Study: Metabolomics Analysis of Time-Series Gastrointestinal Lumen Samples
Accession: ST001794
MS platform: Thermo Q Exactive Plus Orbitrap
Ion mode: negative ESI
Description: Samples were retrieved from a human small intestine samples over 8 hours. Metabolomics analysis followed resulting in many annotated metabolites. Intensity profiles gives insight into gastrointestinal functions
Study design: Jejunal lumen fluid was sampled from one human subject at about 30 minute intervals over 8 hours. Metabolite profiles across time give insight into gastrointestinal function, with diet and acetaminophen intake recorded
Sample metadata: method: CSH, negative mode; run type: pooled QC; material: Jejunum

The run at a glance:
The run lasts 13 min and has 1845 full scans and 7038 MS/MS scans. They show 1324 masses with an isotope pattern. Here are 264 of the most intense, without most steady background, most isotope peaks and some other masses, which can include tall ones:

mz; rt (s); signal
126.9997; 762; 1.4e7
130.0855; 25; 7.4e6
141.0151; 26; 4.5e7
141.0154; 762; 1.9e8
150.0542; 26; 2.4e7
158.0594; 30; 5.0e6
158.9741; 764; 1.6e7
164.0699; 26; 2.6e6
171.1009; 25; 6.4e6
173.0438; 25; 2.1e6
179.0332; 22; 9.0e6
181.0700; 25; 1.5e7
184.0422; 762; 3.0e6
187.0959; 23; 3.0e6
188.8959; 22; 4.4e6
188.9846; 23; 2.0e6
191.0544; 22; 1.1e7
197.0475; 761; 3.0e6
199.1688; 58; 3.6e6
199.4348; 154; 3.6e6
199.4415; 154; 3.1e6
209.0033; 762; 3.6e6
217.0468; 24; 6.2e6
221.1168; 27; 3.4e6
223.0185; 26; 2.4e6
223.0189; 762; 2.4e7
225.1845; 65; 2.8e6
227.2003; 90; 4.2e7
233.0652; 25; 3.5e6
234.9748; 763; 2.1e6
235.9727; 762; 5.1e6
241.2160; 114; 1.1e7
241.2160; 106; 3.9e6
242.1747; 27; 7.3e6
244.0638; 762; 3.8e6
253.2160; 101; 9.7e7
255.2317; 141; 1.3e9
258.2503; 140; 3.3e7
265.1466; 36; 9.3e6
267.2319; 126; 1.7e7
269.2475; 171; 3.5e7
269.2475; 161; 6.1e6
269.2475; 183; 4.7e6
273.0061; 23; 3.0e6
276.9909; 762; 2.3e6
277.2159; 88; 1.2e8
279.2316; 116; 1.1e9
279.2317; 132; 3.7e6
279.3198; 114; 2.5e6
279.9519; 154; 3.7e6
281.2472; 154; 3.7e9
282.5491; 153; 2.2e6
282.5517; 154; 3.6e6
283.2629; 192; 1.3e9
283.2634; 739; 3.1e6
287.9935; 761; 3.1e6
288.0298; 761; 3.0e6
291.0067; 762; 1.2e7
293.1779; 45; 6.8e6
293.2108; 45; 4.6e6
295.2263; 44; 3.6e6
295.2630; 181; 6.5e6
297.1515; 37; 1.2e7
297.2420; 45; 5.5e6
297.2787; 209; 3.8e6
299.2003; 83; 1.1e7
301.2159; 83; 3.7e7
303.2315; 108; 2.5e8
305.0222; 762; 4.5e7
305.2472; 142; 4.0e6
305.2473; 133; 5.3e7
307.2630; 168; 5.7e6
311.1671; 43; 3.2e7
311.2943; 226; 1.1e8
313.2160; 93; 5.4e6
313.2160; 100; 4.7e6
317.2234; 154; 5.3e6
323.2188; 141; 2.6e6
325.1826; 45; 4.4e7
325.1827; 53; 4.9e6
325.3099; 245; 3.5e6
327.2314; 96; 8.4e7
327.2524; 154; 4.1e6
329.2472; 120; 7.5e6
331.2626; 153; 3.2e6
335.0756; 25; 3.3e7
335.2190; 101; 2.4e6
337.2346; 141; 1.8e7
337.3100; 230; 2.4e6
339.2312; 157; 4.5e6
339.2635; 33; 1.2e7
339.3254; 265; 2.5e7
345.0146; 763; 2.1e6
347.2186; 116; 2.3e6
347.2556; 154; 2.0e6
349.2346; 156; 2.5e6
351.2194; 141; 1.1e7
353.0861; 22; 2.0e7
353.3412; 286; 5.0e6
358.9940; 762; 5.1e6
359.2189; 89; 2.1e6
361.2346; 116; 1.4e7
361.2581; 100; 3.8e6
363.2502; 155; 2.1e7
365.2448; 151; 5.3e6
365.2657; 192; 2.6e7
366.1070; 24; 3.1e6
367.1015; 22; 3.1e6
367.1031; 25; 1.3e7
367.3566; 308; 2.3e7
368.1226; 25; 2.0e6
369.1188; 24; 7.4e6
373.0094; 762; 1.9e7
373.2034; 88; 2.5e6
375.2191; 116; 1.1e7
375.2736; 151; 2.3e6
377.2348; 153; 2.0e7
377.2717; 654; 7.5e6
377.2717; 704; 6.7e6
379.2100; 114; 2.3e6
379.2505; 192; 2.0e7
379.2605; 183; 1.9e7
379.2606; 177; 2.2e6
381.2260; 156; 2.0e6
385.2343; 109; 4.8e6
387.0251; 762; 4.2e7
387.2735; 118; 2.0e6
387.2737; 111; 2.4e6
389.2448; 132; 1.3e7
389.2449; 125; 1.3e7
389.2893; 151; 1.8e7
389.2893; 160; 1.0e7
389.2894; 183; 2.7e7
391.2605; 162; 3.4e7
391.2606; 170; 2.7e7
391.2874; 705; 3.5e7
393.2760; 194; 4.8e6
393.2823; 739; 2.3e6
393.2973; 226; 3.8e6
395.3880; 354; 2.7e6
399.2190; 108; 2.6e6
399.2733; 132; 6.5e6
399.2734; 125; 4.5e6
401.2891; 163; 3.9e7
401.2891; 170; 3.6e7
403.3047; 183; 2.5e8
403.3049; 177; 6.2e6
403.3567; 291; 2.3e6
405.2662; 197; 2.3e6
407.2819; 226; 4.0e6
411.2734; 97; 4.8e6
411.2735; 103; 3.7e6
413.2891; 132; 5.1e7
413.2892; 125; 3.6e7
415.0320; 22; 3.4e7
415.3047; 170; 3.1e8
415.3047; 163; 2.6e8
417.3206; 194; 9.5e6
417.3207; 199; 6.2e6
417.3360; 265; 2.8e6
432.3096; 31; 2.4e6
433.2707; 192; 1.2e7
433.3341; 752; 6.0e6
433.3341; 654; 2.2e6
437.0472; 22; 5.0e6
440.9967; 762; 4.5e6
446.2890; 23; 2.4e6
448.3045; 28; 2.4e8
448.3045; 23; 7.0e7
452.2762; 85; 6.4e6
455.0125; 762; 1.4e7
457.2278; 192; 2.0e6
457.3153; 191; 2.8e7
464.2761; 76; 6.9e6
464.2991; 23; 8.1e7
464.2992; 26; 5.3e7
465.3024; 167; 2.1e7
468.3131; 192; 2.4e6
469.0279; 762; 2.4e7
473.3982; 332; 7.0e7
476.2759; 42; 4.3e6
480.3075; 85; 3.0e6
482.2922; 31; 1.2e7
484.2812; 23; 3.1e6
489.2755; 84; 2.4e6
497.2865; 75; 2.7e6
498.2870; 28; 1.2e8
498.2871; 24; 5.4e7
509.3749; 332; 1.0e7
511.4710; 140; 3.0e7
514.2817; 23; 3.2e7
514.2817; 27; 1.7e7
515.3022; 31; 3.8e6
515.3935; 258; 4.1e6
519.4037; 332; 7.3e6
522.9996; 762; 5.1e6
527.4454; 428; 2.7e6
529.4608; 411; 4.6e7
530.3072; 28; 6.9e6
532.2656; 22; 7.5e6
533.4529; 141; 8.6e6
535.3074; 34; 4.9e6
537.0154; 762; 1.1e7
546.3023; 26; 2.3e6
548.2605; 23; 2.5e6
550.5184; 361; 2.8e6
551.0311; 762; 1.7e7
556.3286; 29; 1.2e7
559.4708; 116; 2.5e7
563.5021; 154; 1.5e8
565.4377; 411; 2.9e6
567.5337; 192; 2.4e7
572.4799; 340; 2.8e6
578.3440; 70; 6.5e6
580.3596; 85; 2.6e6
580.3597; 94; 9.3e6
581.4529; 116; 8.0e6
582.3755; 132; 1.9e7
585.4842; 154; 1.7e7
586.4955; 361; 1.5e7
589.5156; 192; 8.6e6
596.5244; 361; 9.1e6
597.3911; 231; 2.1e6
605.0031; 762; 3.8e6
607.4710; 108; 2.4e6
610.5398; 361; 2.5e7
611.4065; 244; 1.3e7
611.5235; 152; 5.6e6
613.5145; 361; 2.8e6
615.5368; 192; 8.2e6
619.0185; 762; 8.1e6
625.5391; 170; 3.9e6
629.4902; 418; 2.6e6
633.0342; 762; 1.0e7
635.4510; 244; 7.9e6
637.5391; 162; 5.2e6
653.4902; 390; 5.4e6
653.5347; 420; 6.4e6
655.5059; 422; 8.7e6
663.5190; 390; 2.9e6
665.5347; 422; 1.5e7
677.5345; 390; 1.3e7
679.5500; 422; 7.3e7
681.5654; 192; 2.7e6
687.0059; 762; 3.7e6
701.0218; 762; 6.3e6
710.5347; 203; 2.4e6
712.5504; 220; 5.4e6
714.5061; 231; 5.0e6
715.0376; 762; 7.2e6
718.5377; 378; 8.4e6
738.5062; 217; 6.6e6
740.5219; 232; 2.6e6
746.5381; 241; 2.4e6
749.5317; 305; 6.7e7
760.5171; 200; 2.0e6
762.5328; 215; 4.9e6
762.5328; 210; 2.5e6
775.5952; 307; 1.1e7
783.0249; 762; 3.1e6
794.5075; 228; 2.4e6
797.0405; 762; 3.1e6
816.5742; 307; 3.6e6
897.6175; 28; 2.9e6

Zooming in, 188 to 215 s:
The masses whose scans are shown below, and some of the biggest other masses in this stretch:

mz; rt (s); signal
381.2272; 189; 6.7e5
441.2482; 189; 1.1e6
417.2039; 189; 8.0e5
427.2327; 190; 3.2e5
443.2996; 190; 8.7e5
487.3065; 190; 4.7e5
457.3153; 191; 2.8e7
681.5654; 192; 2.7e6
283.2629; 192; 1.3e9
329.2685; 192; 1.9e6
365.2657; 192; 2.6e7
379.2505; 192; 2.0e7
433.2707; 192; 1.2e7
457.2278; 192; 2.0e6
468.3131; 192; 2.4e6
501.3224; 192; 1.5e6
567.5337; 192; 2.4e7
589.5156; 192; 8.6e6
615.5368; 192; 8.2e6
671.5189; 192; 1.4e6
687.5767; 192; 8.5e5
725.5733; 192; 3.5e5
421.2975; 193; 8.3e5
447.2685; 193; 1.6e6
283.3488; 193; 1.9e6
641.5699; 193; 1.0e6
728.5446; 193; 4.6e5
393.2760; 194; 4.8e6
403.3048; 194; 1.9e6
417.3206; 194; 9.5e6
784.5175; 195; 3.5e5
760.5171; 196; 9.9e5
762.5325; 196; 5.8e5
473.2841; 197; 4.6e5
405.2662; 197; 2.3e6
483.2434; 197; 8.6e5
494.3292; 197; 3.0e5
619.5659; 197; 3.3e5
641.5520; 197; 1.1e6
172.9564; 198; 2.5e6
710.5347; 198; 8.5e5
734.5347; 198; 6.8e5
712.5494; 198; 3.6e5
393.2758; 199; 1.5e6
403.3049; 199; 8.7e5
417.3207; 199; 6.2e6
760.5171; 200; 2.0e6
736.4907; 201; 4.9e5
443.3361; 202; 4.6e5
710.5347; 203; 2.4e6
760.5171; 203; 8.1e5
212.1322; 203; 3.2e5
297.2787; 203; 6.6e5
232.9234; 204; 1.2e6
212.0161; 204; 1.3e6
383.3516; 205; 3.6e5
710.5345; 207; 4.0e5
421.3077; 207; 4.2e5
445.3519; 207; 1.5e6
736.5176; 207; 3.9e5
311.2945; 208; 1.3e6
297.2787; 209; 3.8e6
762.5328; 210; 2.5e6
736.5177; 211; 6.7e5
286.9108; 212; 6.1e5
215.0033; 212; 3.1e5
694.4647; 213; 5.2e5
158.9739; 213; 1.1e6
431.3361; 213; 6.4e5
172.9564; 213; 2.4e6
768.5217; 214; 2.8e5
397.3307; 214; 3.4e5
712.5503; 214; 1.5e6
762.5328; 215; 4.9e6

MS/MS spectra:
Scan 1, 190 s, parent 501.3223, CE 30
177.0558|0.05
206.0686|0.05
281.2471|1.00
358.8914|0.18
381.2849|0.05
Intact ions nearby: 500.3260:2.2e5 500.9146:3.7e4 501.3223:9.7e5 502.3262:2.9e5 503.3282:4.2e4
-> Best ion formula, uncertain: C30H45O6-. This scan alone may not settle the call. Confidence 0.82.
Annotated peaks:
- 281.2471 C18H33O2-
- 177.0558 C10H9O3-

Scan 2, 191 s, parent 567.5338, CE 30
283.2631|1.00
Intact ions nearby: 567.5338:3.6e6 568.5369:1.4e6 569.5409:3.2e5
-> Composition C36H71O4-; not identified further. Confidence 0.98.
Annotated peaks:
- 283.2631 C18H35O2-

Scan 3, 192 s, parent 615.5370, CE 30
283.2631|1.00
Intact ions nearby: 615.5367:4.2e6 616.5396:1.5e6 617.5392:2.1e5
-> Best ion formula, uncertain: C40H71O4-. This scan alone may not settle the call. Confidence 0.80.
Annotated peaks:
- 283.2631 C18H35O2-

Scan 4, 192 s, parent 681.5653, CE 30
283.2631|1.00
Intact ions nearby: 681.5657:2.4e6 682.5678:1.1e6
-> Best ion formula, uncertain: C41H77O7-.
Annotated peaks:
- 283.2631 C18H35O2-

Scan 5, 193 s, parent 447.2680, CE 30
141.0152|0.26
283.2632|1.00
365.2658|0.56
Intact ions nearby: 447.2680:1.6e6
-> Formula candidates: C21H39N2O8- 0.10.

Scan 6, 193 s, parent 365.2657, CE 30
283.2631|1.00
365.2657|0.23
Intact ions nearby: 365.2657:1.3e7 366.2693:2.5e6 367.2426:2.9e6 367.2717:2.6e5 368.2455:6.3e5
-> Best ion formula, uncertain: C20H38NaO4-. This ion alone may not settle the call. Confidence 0.82.
Annotated peaks:
- 365.2657 C20H38NaO4- (precursor)
- 283.2631 C18H35O2- loss of C2H3NaO2

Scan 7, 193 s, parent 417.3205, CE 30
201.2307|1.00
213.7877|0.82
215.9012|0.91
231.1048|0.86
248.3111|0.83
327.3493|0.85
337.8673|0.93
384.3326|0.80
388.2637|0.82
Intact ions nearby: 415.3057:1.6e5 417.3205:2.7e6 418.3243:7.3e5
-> Composition C23H45O6-; not identified further. This scan alone may not settle the call. Much of the strong signal is not assigned to this ion.

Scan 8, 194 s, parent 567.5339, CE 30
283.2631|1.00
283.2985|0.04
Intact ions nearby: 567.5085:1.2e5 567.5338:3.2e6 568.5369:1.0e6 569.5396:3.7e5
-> Composition C36H71O4-; not identified further. This scan alone may not settle the call. Confidence 0.96.
Annotated peaks:
- 283.2985 C19H39O-
- 283.2631 C18H35O2-

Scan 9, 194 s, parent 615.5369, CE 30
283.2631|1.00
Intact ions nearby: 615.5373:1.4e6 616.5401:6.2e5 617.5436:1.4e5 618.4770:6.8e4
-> Best ion formula, uncertain: C40H71O4-. This scan alone may not settle the call. Confidence 0.80.
Annotated peaks:
- 283.2631 C18H35O2-

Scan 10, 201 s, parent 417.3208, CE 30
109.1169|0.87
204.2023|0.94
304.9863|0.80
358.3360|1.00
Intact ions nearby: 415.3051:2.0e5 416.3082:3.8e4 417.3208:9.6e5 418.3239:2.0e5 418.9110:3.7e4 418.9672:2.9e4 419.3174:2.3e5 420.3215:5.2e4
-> Best ion formula, uncertain: C23H45O6-. Much of the strong signal is not assigned to this ion.

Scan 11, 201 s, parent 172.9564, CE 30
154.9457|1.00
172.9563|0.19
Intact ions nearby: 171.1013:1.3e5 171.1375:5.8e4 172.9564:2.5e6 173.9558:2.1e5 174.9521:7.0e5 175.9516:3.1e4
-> Best ion formula, uncertain: C7H3Cl2O-. May be an in-source fragment. Confidence 0.83.

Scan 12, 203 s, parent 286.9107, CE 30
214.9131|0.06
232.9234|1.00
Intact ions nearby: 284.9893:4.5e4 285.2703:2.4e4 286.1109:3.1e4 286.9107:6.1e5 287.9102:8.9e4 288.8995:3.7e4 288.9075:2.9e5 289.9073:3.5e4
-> Reads as inorganic or metal-containing ion. This scan alone may not settle the call. Confidence 0.78.

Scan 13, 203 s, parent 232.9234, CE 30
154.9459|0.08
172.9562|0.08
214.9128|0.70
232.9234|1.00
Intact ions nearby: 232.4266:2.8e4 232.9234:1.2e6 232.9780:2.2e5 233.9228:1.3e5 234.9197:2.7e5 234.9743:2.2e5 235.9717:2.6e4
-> Reads as inorganic or metal-containing ion. Confidence 0.80.

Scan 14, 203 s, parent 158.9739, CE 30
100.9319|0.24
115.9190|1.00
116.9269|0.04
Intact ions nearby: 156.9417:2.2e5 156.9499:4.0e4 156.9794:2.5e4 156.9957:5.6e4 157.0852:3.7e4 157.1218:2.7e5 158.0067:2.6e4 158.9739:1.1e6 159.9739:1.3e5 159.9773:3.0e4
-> Reads as inorganic or metal-containing ion. Confidence 0.80.

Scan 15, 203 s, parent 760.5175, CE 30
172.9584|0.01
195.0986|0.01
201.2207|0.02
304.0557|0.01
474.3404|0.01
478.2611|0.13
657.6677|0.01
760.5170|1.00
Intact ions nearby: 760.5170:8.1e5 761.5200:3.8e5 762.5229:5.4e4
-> Best ion formula, uncertain: C44H76NO5P2-. This scan alone may not settle the call. Confidence 0.70.
Annotated peaks:
- 760.5170 C44H76NO5P2- (precursor)
- 478.2611 C26H42NO3P2-
- 201.2207 C13H29O-

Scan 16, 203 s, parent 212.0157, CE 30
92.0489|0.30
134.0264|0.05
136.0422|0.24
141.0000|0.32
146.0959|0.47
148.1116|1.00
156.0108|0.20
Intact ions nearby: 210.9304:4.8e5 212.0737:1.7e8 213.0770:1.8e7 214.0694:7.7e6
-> No annotation. The spectrum may be mixed.

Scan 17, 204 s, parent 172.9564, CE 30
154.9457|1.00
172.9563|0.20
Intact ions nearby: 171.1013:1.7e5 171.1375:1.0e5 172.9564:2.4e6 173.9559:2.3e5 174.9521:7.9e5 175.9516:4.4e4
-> Best ion formula, uncertain: C7H3Cl2O-. May be an in-source fragment. Confidence 0.83.

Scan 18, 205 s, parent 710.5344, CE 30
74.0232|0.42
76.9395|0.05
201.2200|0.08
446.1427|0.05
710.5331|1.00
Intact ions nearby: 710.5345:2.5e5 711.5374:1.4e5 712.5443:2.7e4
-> Best ion formula, uncertain: C44H72NO6-. This scan alone may not settle the call.

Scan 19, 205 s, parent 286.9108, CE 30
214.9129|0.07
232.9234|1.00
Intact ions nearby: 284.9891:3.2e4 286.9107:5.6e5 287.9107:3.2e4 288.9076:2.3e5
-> Reads as inorganic or metal-containing ion. This scan alone may not settle the call. Confidence 0.78.

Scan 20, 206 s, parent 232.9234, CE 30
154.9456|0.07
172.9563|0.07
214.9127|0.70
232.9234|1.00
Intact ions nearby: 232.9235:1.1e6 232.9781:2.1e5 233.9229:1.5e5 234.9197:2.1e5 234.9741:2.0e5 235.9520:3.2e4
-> Reads as inorganic or metal-containing ion. Confidence 0.80.

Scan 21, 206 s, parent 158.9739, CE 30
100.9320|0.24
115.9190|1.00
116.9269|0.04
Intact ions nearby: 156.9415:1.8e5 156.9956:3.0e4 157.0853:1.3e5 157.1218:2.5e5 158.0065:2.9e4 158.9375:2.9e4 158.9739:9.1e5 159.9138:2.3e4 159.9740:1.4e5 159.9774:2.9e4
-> Reads as inorganic or metal-containing ion. Confidence 0.80.

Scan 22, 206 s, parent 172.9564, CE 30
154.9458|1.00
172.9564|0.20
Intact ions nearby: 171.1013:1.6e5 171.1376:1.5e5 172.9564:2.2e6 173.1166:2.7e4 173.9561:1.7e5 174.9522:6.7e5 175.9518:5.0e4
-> Best ion formula, uncertain: C7H3Cl2O-. May be an in-source fragment. Confidence 0.83.

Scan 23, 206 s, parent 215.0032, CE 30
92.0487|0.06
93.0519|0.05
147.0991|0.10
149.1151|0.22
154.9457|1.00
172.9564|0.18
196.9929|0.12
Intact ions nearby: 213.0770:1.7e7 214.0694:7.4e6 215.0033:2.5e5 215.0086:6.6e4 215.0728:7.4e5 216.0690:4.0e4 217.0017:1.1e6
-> Formula candidates: C10H9Cl2O- 0.44. The spectrum may be mixed.

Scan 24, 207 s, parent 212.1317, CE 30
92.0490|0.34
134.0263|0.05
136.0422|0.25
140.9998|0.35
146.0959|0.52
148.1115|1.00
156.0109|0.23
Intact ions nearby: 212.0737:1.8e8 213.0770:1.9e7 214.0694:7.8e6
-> No annotation. The spectrum may be mixed.

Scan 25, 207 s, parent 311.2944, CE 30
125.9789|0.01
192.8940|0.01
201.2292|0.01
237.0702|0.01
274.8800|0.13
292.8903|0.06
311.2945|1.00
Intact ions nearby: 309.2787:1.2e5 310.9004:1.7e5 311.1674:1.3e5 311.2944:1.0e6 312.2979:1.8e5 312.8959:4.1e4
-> Best ion formula, uncertain: C20H39O2-.

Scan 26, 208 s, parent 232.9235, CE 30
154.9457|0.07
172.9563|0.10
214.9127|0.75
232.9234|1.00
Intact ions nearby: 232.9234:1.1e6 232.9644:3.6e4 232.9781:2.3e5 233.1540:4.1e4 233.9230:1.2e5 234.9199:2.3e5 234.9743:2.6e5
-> Reads as inorganic or metal-containing ion. Confidence 0.80.

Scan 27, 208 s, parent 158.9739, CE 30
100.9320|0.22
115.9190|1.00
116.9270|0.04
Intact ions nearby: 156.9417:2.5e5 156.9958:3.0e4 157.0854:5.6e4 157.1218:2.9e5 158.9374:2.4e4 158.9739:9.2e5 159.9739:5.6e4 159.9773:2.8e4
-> Reads as inorganic or metal-containing ion. Confidence 0.80.

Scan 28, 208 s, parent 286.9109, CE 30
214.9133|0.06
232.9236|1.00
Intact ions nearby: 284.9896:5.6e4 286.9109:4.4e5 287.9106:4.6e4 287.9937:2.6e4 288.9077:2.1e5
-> Formula candidates: C10H5BrClO3- 0.53. If right, neutral C10H6BrClO3, [M-H]-.

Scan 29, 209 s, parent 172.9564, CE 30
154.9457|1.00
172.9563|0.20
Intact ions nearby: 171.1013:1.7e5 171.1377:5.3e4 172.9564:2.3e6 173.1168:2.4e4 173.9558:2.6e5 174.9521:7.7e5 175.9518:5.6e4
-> Best ion formula, uncertain: C7H3Cl2O-. May be an in-source fragment. Confidence 0.83.

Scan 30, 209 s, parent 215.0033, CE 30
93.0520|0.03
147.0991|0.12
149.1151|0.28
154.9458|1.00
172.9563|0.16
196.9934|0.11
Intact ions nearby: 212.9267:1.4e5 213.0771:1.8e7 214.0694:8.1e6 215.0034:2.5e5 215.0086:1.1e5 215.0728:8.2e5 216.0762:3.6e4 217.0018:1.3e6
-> Formula candidates: C10H9Cl2O- 0.40. The spectrum may be mixed.

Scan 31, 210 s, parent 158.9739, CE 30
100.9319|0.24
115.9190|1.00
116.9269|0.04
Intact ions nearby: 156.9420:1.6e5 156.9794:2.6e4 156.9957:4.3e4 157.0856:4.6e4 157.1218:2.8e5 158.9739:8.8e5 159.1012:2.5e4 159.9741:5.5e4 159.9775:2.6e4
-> Reads as inorganic or metal-containing ion. Confidence 0.80.

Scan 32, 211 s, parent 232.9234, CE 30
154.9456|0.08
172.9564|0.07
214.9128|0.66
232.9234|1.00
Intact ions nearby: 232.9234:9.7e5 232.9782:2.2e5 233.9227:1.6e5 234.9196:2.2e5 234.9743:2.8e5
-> Reads as inorganic or metal-containing ion. Confidence 0.80.

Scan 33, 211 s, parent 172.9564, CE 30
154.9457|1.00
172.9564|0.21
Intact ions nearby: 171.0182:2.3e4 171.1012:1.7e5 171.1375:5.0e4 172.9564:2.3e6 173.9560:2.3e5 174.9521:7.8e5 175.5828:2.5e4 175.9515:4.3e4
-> Best ion formula, uncertain: C7H3Cl2O-. May be an in-source fragment. Confidence 0.83.

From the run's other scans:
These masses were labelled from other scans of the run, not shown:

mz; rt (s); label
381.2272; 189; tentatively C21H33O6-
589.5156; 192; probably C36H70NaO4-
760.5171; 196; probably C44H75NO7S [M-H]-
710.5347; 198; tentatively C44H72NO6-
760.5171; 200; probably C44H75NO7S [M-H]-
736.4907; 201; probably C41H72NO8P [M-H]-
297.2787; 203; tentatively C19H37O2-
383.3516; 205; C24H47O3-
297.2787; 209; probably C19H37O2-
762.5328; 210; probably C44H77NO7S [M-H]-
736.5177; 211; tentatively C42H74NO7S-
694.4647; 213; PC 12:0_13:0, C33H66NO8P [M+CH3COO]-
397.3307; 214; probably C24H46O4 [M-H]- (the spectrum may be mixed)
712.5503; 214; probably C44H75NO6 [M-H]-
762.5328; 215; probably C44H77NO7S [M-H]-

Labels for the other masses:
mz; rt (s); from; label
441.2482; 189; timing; probably [M+CH3COO]- of the molecule that gives 381.2272 (tentatively C21H34O6)
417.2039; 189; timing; probably [M+Cl]- of the molecule that gives 381.2272 (tentatively C21H34O6)
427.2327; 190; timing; probably [M+HCOO]- of the molecule that gives 381.2272 (tentatively C21H34O6)
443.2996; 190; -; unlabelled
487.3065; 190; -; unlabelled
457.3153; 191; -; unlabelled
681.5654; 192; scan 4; tentatively C41H77O7-
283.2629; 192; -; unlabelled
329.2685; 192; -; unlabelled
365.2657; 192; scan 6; tentatively C20H38NaO4-
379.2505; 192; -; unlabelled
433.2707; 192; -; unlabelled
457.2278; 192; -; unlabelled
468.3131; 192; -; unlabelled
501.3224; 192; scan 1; tentatively C30H45O6-
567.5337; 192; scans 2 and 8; C36H71O4-
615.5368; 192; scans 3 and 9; tentatively C40H71O4-
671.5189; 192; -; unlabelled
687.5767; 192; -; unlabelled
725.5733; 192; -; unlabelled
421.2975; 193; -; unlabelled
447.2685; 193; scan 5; unlabelled
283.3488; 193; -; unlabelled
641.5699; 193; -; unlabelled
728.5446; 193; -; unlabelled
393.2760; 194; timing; probably [M+Cl]- of the molecule that gives 417.3206 (C21H42O4)
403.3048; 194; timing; probably [M+HCOO]- of the molecule that gives 417.3206 (C21H42O4)
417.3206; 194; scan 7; probably C23H45O6- (the spectrum may be mixed), which with 403.3048 and 393.2760 fits [M+CH3COO]- of C21H42O4
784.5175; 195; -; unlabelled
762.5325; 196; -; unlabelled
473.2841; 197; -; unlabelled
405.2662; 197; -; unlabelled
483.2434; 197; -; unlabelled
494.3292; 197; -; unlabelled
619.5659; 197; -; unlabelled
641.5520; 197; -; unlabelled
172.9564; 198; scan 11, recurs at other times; tentatively C7H3Cl2O- (perhaps background, or a peak's tail)
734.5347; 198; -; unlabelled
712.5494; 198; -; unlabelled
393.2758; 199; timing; probably [M+Cl]- of the molecule that gives 417.3207 (tentatively C21H42O4)
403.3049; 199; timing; probably [M+HCOO]- of the molecule that gives 417.3207 (tentatively C21H42O4)
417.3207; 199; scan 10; tentatively C23H45O6- (the spectrum may be mixed), which with 403.3049 and 393.2758 fits [M+CH3COO]- of C21H42O4
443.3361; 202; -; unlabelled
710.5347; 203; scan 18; tentatively C44H72NO6-
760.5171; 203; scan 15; tentatively C44H76NO5P2-
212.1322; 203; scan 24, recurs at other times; unlabelled (perhaps background, or a peak's tail)
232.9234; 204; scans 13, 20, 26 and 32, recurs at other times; probably an inorganic or metal-containing ion (perhaps background, or a peak's tail)
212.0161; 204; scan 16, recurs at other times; unlabelled (perhaps background, or a peak's tail)
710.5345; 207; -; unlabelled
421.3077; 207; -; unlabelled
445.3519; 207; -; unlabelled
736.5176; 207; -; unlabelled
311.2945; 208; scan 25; tentatively C20H39O2-
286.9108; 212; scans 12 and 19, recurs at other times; probably an inorganic or metal-containing ion (perhaps background, or a peak's tail)
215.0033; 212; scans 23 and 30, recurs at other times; unlabelled (perhaps background, or a peak's tail)
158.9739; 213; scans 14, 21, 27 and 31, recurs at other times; probably an inorganic or metal-containing ion (perhaps background, or a peak's tail)
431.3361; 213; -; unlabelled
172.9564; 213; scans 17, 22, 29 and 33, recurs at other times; tentatively C7H3Cl2O- (perhaps background, or a peak's tail)
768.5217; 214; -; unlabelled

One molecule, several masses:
- At 189 s, 4 masses probably come from one molecule, C21H34O6: 381.2272 [M-H]-, 427.2327 [M+HCOO]-, 441.2482 [M+CH3COO]- and 417.2039 [M+Cl]-.
- At 194 s, 3 masses probably come from one molecule, C21H42O4: 417.3206 [M+CH3COO]-, 403.3048 [M+HCOO]- and 393.2760 [M+Cl]-.
- At 199 s, 3 masses probably come from one molecule, C21H42O4: 417.3207 [M+CH3COO]-, 403.3049 [M+HCOO]- and 393.2758 [M+Cl]-.